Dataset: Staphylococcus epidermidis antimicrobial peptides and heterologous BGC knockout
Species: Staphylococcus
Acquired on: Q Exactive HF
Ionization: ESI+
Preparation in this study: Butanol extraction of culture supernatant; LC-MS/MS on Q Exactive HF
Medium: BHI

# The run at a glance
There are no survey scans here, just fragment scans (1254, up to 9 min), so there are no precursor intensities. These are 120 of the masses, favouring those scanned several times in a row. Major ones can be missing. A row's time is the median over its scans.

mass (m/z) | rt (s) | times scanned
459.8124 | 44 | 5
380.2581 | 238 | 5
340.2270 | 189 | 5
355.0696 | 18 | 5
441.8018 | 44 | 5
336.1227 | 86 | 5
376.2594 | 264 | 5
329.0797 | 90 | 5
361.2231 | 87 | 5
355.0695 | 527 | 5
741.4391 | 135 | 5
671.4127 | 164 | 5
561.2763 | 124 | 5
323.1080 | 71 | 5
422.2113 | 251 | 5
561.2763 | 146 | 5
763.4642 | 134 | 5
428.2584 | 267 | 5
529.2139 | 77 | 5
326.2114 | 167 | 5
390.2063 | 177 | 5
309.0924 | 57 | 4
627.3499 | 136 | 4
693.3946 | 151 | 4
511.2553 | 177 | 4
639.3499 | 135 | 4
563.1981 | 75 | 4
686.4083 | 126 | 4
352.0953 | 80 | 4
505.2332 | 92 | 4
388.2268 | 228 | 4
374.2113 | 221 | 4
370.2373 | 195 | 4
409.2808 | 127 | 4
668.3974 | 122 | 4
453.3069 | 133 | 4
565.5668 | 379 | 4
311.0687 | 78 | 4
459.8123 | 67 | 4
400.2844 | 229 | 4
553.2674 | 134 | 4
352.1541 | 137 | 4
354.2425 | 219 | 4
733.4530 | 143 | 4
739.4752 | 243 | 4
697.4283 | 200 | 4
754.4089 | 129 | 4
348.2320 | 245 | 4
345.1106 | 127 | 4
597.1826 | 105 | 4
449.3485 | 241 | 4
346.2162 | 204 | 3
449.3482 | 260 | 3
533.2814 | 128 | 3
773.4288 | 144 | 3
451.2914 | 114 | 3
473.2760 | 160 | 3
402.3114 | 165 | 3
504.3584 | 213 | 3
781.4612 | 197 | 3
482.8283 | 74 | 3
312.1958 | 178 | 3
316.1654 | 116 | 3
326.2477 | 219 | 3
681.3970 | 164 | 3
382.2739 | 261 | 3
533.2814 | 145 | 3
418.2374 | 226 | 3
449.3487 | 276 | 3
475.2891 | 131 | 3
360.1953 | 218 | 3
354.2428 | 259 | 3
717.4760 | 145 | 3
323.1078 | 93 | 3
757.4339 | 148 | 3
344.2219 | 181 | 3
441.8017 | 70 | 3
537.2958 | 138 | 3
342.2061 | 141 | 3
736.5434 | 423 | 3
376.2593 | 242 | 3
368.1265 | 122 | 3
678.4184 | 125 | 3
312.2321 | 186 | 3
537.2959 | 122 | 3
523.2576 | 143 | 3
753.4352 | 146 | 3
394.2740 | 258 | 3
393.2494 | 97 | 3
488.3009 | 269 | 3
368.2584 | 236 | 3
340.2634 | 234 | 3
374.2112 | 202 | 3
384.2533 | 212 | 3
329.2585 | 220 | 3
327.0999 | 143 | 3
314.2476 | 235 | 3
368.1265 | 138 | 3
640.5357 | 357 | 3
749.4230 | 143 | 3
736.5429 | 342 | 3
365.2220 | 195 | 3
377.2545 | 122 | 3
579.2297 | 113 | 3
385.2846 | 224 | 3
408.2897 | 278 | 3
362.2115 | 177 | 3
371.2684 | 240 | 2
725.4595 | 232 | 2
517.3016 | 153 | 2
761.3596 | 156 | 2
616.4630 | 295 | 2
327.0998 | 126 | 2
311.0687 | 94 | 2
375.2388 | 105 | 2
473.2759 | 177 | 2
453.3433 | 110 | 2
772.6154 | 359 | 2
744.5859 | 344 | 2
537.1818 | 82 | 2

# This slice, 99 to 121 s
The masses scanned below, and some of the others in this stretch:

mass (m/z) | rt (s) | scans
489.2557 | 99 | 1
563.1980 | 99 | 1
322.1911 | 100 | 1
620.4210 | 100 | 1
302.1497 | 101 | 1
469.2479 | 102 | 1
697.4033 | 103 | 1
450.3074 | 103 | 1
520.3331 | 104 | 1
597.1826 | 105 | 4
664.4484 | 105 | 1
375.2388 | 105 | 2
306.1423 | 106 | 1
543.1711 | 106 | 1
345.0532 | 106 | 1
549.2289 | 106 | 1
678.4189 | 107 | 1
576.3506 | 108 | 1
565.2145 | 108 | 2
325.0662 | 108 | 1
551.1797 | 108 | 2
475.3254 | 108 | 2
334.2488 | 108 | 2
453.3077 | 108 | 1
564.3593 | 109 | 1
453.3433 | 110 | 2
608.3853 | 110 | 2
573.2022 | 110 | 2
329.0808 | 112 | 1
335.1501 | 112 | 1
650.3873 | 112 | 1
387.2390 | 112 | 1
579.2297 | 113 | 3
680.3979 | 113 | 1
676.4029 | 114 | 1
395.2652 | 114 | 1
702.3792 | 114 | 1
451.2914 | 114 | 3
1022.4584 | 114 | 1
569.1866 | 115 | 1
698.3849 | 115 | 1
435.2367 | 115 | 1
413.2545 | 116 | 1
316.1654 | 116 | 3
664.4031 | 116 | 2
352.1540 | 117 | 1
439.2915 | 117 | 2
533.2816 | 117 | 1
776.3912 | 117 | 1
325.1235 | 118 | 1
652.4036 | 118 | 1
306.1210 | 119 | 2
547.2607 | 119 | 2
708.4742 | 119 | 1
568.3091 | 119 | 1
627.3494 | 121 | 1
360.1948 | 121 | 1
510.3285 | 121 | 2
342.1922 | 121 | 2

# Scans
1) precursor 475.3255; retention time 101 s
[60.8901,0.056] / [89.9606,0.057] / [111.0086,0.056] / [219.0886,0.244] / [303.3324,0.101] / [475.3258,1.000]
C24H44N4NaO4+; most likely C24H44N4O4 as [M+Na]+. No structure assigned. (p = 0.91). Likely class: Lactams. This ion alone may not settle the call.
Peak formulas, by exact mass:
m/z 475.3258 C24H44N4NaO4+ precursor
m/z 219.0886 C10H11N4O2+
m/z 111.0086 C5H3O3+

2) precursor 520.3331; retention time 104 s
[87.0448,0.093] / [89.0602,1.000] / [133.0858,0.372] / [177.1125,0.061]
[M+NH4]+ of C22H46O12: undecaethylene glycol, OCCOCCOCCOCCOCCOCCOCCOCCOCCOCCOCCO. (p = 0.96).
Peak formulas, by exact mass:
m/z 177.1125 C8H17O4+
m/z 133.0858 C6H13O3+
m/z 89.0602 C4H9O2+
m/z 87.0448 C4H7O2+
Candidates for C22H46O12 [M+NH4]+, with the chance of each:
96% undecaethylene glycol, OCCOCCOCCOCCOCCOCCOCCOCCOCCOCCOCCO
4% not listed

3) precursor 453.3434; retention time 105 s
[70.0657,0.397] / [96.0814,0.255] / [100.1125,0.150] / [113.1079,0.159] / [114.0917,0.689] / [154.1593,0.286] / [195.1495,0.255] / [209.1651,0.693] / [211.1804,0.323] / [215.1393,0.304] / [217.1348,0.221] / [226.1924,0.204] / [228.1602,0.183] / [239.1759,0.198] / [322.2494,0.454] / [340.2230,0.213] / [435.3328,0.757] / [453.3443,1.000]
Comes out with scan 1, and together they fit one molecule, C24H44N4O4, as [M+Na]+ there and [M+H]+ here. The ion is then C24H45N4O4+.
Peak formulas, by exact mass:
m/z 453.3443 C24H45N4O4+ precursor
m/z 435.3328 C24H43N4O3+ (H2O lost)
m/z 340.2230 C17H30N3O4+
m/z 322.2494 C18H32N3O2+
m/z 239.1759 C13H23N2O2+
m/z 228.1602 C12H22NO3+
m/z 226.1924 C12H24N3O+
m/z 217.1348 C13H17N2O+
m/z 215.1393 C10H19N2O3+
m/z 211.1804 C12H23N2O+
m/z 209.1651 C12H21N2O+
m/z 195.1495 C11H19N2O+
m/z 154.1593 C10H20N+
m/z 114.0917 C6H12NO+
m/z 113.1079 C6H13N2+
m/z 100.1125 C6H14N+
m/z 96.0814 C6H10N+
m/z 70.0657 C4H8N+

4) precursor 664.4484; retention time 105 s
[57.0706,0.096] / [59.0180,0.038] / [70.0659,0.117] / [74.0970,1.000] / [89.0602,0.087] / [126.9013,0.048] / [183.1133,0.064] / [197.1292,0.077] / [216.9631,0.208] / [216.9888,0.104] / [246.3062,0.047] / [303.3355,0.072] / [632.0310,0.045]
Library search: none. Formula: undetermined. Low-mass fragments fit 89.0602 C4H9O2+, 74.0970 C4H12N+.

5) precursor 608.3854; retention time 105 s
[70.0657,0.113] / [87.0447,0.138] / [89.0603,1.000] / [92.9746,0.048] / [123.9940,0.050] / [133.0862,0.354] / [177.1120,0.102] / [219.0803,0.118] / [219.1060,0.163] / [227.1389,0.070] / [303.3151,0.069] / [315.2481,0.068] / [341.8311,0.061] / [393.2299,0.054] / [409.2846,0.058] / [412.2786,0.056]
[M+NH4]+ of C26H54O14: HO-PEG13-OH, OCCOCCOCCOCCOCCOCCOCCOCCOCCOCCOCCOCCOCCO. (p = 0.92). Likely class: Organooxygen compounds.
Peak formulas, by exact mass:
m/z 219.0803 C16H11O+
m/z 177.1120 C8H17O4+
m/z 133.0862 C6H13O3+
m/z 89.0603 C4H9O2+
m/z 87.0447 C4H7O2+
Candidates for C26H54O14 [M+NH4]+, with the chance of each:
92% HO-PEG13-OH, OCCOCCOCCOCCOCCOCCOCCOCCOCCOCCOCCOCCOCCO
8% not listed

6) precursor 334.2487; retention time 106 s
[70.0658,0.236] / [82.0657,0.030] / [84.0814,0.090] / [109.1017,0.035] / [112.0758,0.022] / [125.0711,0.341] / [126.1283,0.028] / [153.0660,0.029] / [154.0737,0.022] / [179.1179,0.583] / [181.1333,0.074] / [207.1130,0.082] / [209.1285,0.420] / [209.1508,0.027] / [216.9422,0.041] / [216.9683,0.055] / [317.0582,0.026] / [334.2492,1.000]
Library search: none. Ranked ion formulas (unconfirmed): C19H32N3O2+ 0.73. If right, neutral C19H31N3O2, [M+H]+. Under C19H32N3O2+: fragments: 209.1285 C11H17N2O2+, 207.1130 C11H15N2O2+, 181.1333 C10H17N2O+, 179.1179 C10H15N2O+, 153.0660 C7H9N2O2+, 126.1283 C8H16N+, 125.0711 C6H9N2O+, 109.1017 C8H13+, 84.0814 C5H10N+, 82.0657 C5H8N+, 70.0658 C4H8N+.

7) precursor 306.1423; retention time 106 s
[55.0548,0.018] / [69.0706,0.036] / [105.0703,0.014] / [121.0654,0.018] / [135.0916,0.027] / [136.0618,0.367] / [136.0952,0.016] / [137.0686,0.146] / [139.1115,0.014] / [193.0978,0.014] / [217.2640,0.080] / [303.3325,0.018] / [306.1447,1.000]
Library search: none. Formula: undetermined. Low-mass fragments fit 136.0618 C5H6N5+, 135.0916 C8H11N2+. Often a marker: 136.0618 (protonated adenine); isomers are possible.

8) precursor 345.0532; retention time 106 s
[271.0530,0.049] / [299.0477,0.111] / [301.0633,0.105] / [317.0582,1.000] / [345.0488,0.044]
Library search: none. Formula: undetermined. Losses from the precursor: CO to 317.0582, CO2 to 301.0633, CH2O2 to 299.0477.

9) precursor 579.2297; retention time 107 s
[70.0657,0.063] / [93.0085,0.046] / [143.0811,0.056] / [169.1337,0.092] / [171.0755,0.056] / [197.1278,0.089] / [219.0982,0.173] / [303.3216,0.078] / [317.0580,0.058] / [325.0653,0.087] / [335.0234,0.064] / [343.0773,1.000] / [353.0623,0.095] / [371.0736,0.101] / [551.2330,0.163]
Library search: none. Formula: undetermined. Low-mass fragments fit 169.1337 C9H17N2O+, 70.0657 C4H8N+.

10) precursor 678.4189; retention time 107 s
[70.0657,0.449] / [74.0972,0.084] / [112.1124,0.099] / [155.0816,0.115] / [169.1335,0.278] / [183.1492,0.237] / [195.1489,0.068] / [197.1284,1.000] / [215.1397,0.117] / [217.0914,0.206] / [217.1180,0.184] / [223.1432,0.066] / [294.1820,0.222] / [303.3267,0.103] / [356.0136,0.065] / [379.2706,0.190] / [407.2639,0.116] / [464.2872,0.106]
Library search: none. Formula: undetermined. Low-mass fragments fit 169.1335 C9H17N2O+, 155.0816 C7H11N2O2+, 112.1124 C7H14N+, 70.0657 C4H8N+. Often a marker: 70.0657 (proline immonium); isomers are possible.

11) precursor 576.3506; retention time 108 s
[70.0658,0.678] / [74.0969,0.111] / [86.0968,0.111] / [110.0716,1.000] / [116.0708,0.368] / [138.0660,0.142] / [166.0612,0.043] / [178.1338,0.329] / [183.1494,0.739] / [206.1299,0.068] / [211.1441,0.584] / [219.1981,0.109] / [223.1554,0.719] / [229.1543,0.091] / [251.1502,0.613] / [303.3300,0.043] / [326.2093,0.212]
C28H46N7O6+; most likely C28H45N7O6 as [M+H]+. No structure assigned. (p = 1.00). Likely class: Polypeptides.
Peak formulas, by exact mass:
m/z 219.1981 C15H25N+•
m/z 211.1441 C11H19N2O2+
m/z 206.1299 C11H16N3O+
m/z 183.1494 C10H19N2O+
m/z 178.1338 C10H16N3+
m/z 166.0612 C7H8N3O2+
m/z 138.0660 C6H8N3O+
m/z 116.0708 C5H10NO2+
m/z 110.0716 C5H8N3+
m/z 86.0968 C5H12N+
m/z 74.0969 C4H12N+
m/z 70.0658 C4H8N+

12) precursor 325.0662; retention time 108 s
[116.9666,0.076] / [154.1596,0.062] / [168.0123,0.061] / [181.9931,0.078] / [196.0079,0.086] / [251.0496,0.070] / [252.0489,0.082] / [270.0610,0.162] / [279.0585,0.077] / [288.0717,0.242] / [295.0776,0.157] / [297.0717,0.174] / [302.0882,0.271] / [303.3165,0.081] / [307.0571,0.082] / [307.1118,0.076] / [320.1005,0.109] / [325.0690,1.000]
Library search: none. Formula: undetermined. Losses from the precursor: H2O to 307.0571, CO to 297.0717.

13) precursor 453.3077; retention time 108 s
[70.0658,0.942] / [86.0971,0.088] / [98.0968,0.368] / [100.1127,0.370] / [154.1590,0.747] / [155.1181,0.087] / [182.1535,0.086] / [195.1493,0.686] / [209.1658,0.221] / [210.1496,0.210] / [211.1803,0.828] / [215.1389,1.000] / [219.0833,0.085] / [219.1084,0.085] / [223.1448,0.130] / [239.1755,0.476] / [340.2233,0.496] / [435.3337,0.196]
C23H41N4O5+; most likely C23H40N4O5 as [M+H]+. No structure assigned. (p = 0.91).
Peak formulas, by exact mass:
m/z 340.2233 C17H30N3O4+
m/z 239.1755 C13H23N2O2+
m/z 223.1448 C12H19N2O2+
m/z 215.1389 C10H19N2O3+
m/z 211.1803 C12H23N2O+
m/z 210.1496 C12H20NO2+
m/z 209.1658 C12H21N2O+
m/z 195.1493 C11H19N2O+
m/z 182.1535 C11H20NO+
m/z 155.1181 C8H15N2O+
m/z 154.1590 C10H20N+
m/z 100.1127 C6H14N+
m/z 98.0968 C6H12N+
m/z 86.0971 C5H12N+
m/z 70.0658 C4H8N+

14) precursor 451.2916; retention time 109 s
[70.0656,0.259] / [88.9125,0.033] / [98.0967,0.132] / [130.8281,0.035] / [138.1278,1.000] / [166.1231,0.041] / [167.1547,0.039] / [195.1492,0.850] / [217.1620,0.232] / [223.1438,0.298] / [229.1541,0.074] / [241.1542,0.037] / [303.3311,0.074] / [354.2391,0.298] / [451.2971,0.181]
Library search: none. Formula: undetermined. Low-mass fragments fit 138.1278 C9H16N+, 98.0967 C6H12N+, 70.0656 C4H8N+. Often a marker: 70.0656 (proline immonium); isomers are possible.

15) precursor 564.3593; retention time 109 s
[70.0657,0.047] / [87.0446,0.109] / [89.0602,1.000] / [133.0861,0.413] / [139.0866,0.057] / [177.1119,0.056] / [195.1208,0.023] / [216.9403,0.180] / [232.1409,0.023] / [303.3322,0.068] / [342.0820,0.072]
[M+NH4]+ of C24H50O13: dodecaethylene glycol, OCCOCCOCCOCCOCCOCCOCCOCCOCCOCCOCCOCCO. (p = 0.94). Likely class: Organooxygen compounds.
Peak formulas, by exact mass:
m/z 177.1119 C8H17O4+
m/z 133.0861 C6H13O3+
m/z 89.0602 C4H9O2+
m/z 87.0446 C4H7O2+
Candidates for C24H50O13 [M+NH4]+, with the chance of each:
94% dodecaethylene glycol, OCCOCCOCCOCCOCCOCCOCCOCCOCCOCCOCCOCCO
6% not listed

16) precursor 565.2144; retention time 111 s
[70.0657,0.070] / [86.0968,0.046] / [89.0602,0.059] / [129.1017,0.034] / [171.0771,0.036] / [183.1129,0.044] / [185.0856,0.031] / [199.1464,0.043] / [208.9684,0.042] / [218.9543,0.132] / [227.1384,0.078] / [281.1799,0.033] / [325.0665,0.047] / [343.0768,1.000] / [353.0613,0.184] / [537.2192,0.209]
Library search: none. Formula: undetermined. Low-mass fragments fit 89.0602 C4H9O2+, 70.0657 C4H8N+.

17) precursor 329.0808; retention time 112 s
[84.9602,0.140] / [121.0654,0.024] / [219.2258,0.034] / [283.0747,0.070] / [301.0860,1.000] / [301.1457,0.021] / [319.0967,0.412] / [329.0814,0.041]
Ion formula probably C21H13O4+. (p = 0.63).
Peak formulas, by exact mass:
m/z 329.0814 C21H13O4+ precursor
m/z 301.0860 C20H13O3+ (CO lost)

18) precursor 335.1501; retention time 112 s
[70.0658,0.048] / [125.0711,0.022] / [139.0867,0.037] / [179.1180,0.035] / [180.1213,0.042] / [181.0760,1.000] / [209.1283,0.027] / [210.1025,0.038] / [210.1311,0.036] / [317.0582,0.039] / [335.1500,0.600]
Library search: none. Ranked ion formulas (unconfirmed): C19H19N4O2+ 0.58. If right, neutral C19H18N4O2, [M+H]+. Under C19H19N4O2+: assigned product ions: 181.0760 C12H9N2+, 70.0658 C4H8N+.

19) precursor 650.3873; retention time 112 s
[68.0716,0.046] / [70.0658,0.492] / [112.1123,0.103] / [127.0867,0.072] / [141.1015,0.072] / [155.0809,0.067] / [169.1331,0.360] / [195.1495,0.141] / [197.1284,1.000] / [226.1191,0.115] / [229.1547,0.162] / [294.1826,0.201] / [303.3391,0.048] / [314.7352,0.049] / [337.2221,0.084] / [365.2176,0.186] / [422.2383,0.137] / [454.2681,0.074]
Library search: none. Formula: undetermined. Low-mass fragments fit 127.0867 C6H11N2O+, 112.1123 C7H14N+, 70.0658 C4H8N+. Often a marker: 70.0658 (proline immonium); isomers are possible.

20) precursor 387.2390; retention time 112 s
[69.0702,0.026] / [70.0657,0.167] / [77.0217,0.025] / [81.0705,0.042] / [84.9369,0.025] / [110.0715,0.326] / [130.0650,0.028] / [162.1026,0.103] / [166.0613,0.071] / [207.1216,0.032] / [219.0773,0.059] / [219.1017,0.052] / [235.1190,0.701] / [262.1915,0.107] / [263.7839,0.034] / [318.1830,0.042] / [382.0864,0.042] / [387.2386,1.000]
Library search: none. Ranked ion formulas (unconfirmed): C21H31N4O3+ 0.76. If right, neutral C21H30N4O3, [M+H]+. Under C21H31N4O3+: fragments: 318.1830 C17H24N3O3+, 262.1915 C15H24N3O+, 235.1190 C11H15N4O2+, 219.1017 C13H15O3+, 219.0773 C11H11N2O3+, 166.0613 C7H8N3O2+, 162.1026 C9H12N3+, 130.0650 C9H8N+, 110.0715 C5H8N3+, 81.0705 C6H9+, 70.0657 C4H8N+.

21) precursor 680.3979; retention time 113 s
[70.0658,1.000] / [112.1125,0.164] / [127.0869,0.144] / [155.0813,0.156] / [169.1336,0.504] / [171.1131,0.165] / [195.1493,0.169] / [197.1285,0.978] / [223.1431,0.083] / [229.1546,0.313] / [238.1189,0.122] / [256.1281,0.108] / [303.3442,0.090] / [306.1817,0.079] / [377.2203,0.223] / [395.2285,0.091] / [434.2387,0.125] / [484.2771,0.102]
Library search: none. Formula: undetermined. Low-mass fragments fit 171.1131 C8H15N2O2+, 169.1336 C9H17N2O+, 127.0869 C6H11N2O+, 112.1125 C7H14N+, 70.0658 C4H8N+. Often a marker: 70.0658 (proline immonium); isomers are possible.

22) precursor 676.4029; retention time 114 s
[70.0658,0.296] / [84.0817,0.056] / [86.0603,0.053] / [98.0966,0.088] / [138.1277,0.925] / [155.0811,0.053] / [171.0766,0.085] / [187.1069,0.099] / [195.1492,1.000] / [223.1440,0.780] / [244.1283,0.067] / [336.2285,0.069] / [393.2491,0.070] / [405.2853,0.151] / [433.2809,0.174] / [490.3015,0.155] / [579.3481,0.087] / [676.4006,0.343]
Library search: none. Formula: undetermined. Low-mass fragments fit 171.0766 C7H11N2O3+, 138.1277 C9H16N+, 98.0966 C6H12N+, 86.0603 C4H8NO+.

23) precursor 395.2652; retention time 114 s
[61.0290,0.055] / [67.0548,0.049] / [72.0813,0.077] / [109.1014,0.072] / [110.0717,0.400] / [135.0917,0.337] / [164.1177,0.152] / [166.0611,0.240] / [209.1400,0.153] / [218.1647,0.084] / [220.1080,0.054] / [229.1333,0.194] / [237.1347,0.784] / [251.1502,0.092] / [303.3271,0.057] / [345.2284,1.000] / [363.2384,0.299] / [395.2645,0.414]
C20H35N4O4+; most likely C20H34N4O4 as [M+H]+. No structure assigned. (p = 0.95).
Peak formulas, by exact mass:
m/z 395.2645 C20H35N4O4+ precursor
m/z 345.2284 C19H29N4O2+
m/z 251.1502 C12H19N4O2+
m/z 237.1347 C11H17N4O2+
m/z 220.1080 C11H14N3O2+
m/z 209.1400 C10H17N4O+
m/z 166.0611 C7H8N3O2+
m/z 135.0917 C8H11N2+
m/z 110.0717 C5H8N3+
m/z 109.1014 C8H13+
m/z 72.0813 C4H10N+
m/z 67.0548 C5H7+
m/z 61.0290 C2H5O2+

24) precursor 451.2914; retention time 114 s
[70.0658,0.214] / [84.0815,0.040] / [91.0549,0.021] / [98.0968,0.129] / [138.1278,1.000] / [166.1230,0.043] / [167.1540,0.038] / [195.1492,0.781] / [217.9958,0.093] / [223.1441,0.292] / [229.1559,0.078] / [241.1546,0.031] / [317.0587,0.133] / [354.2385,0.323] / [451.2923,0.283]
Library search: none. Formula: undetermined. Low-mass fragments fit 138.1278 C9H16N+, 98.0968 C6H12N+, 70.0658 C4H8N+. Often a marker: 70.0658 (proline immonium); isomers are possible.

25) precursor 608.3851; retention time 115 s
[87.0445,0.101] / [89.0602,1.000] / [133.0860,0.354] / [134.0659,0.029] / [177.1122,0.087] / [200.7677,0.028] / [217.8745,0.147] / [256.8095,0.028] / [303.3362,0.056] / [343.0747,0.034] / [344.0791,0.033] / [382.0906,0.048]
[M+NH4]+ of C26H54O14: HO-PEG13-OH, OCCOCCOCCOCCOCCOCCOCCOCCOCCOCCOCCOCCOCCO. (p = 0.94). Likely class: Organooxygen compounds.
Peak formulas, by exact mass:
m/z 177.1122 C8H17O4+
m/z 133.0860 C6H13O3+
m/z 89.0602 C4H9O2+
m/z 87.0445 C4H7O2+
Candidates for C26H54O14 [M+NH4]+, with the chance of each:
94% HO-PEG13-OH, OCCOCCOCCOCCOCCOCCOCCOCCOCCOCCOCCOCCOCCO
6% not listed

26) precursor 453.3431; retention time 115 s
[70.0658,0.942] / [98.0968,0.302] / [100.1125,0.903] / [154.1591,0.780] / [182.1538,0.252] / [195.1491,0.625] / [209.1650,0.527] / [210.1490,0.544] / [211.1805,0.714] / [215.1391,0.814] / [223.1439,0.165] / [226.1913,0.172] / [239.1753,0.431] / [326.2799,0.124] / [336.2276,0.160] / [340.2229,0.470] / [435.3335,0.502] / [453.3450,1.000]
This mass peaks at the same time as that of scan 1, and together they fit one molecule, C24H44N4O4, as [M+Na]+ there and [M+H]+ here. So this ion is probably C24H45N4O4+.
Peak formulas, by exact mass:
m/z 453.3450 C24H45N4O4+ precursor
m/z 435.3335 C24H43N4O3+ (H2O lost)
m/z 239.1753 C13H23N2O2+
m/z 226.1913 C12H24N3O+
m/z 223.1439 C12H19N2O2+
m/z 215.1391 C10H19N2O3+
m/z 211.1805 C12H23N2O+
m/z 210.1490 C12H20NO2+
m/z 209.1650 C12H21N2O+
m/z 195.1491 C11H19N2O+
m/z 182.1538 C11H20NO+
m/z 154.1591 C10H20N+
m/z 100.1125 C6H14N+
m/z 98.0968 C6H12N+
m/z 70.0658 C4H8N+

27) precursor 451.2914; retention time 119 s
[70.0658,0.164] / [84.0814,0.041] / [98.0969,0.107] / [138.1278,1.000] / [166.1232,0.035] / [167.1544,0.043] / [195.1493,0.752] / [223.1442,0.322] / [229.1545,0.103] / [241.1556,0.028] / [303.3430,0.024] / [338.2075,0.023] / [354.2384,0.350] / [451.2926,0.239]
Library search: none. Formula: undetermined. Low-mass fragments fit 138.1278 C9H16N+, 98.0969 C6H12N+, 70.0658 C4H8N+. Often a marker: 70.0658 (proline immonium); isomers are possible.

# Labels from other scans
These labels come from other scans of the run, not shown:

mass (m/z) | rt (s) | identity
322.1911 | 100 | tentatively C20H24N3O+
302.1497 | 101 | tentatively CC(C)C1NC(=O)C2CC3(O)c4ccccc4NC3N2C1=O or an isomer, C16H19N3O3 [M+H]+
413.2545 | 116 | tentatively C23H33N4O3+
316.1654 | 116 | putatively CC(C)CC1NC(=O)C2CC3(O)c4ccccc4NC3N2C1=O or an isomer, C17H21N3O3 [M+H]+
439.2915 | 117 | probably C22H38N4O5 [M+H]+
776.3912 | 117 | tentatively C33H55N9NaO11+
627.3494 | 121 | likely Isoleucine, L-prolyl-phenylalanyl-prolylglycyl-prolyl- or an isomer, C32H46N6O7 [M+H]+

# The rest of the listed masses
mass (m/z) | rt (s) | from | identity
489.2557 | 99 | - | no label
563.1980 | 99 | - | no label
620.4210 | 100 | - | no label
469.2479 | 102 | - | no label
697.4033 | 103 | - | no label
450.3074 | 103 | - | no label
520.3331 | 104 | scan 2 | undecaethylene glycol, C22H46O12 [M+NH4]+, usually a lab contaminant
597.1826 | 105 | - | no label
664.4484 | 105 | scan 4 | no label
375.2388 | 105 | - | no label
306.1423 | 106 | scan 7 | no label
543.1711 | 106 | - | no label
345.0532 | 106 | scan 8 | no label
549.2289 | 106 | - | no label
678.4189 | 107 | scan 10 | no label
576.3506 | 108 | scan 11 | probably C28H45N7O6 [M+H]+
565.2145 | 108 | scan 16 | no label
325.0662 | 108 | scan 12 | no label
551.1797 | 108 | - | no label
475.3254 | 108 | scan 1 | probably C24H44N4O4 [M+Na]+
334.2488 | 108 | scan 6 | no label
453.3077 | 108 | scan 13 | probably C23H40N4O5 [M+H]+
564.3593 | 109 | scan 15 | dodecaethylene glycol, C24H50O13 [M+NH4]+, usually a lab contaminant
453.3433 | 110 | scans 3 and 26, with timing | probably [M+H]+ of the molecule that gives 475.3254 (C24H44N4O4)
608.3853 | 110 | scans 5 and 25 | HO-PEG13-OH, C26H54O14 [M+NH4]+, usually a lab contaminant
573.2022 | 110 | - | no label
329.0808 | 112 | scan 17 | tentatively C21H13O4+
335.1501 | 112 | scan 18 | no label
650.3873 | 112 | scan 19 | no label
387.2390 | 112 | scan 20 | no label
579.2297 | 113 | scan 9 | no label
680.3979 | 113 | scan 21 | no label
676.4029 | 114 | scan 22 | no label
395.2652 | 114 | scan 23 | probably C20H34N4O4 [M+H]+
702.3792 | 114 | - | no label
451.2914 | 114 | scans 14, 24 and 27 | no label
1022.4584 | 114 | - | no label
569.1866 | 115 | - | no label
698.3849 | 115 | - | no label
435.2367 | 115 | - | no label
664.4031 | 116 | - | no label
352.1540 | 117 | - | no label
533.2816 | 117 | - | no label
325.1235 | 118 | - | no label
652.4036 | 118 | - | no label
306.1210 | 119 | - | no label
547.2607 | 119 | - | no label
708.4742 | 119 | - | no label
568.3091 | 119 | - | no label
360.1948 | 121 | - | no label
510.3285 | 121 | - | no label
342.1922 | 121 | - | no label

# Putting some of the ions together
- At 108 s, 2 masses probably come from one molecule, C24H44N4O4: 475.3254 [M+Na]+ and 453.3433 [M+H]+.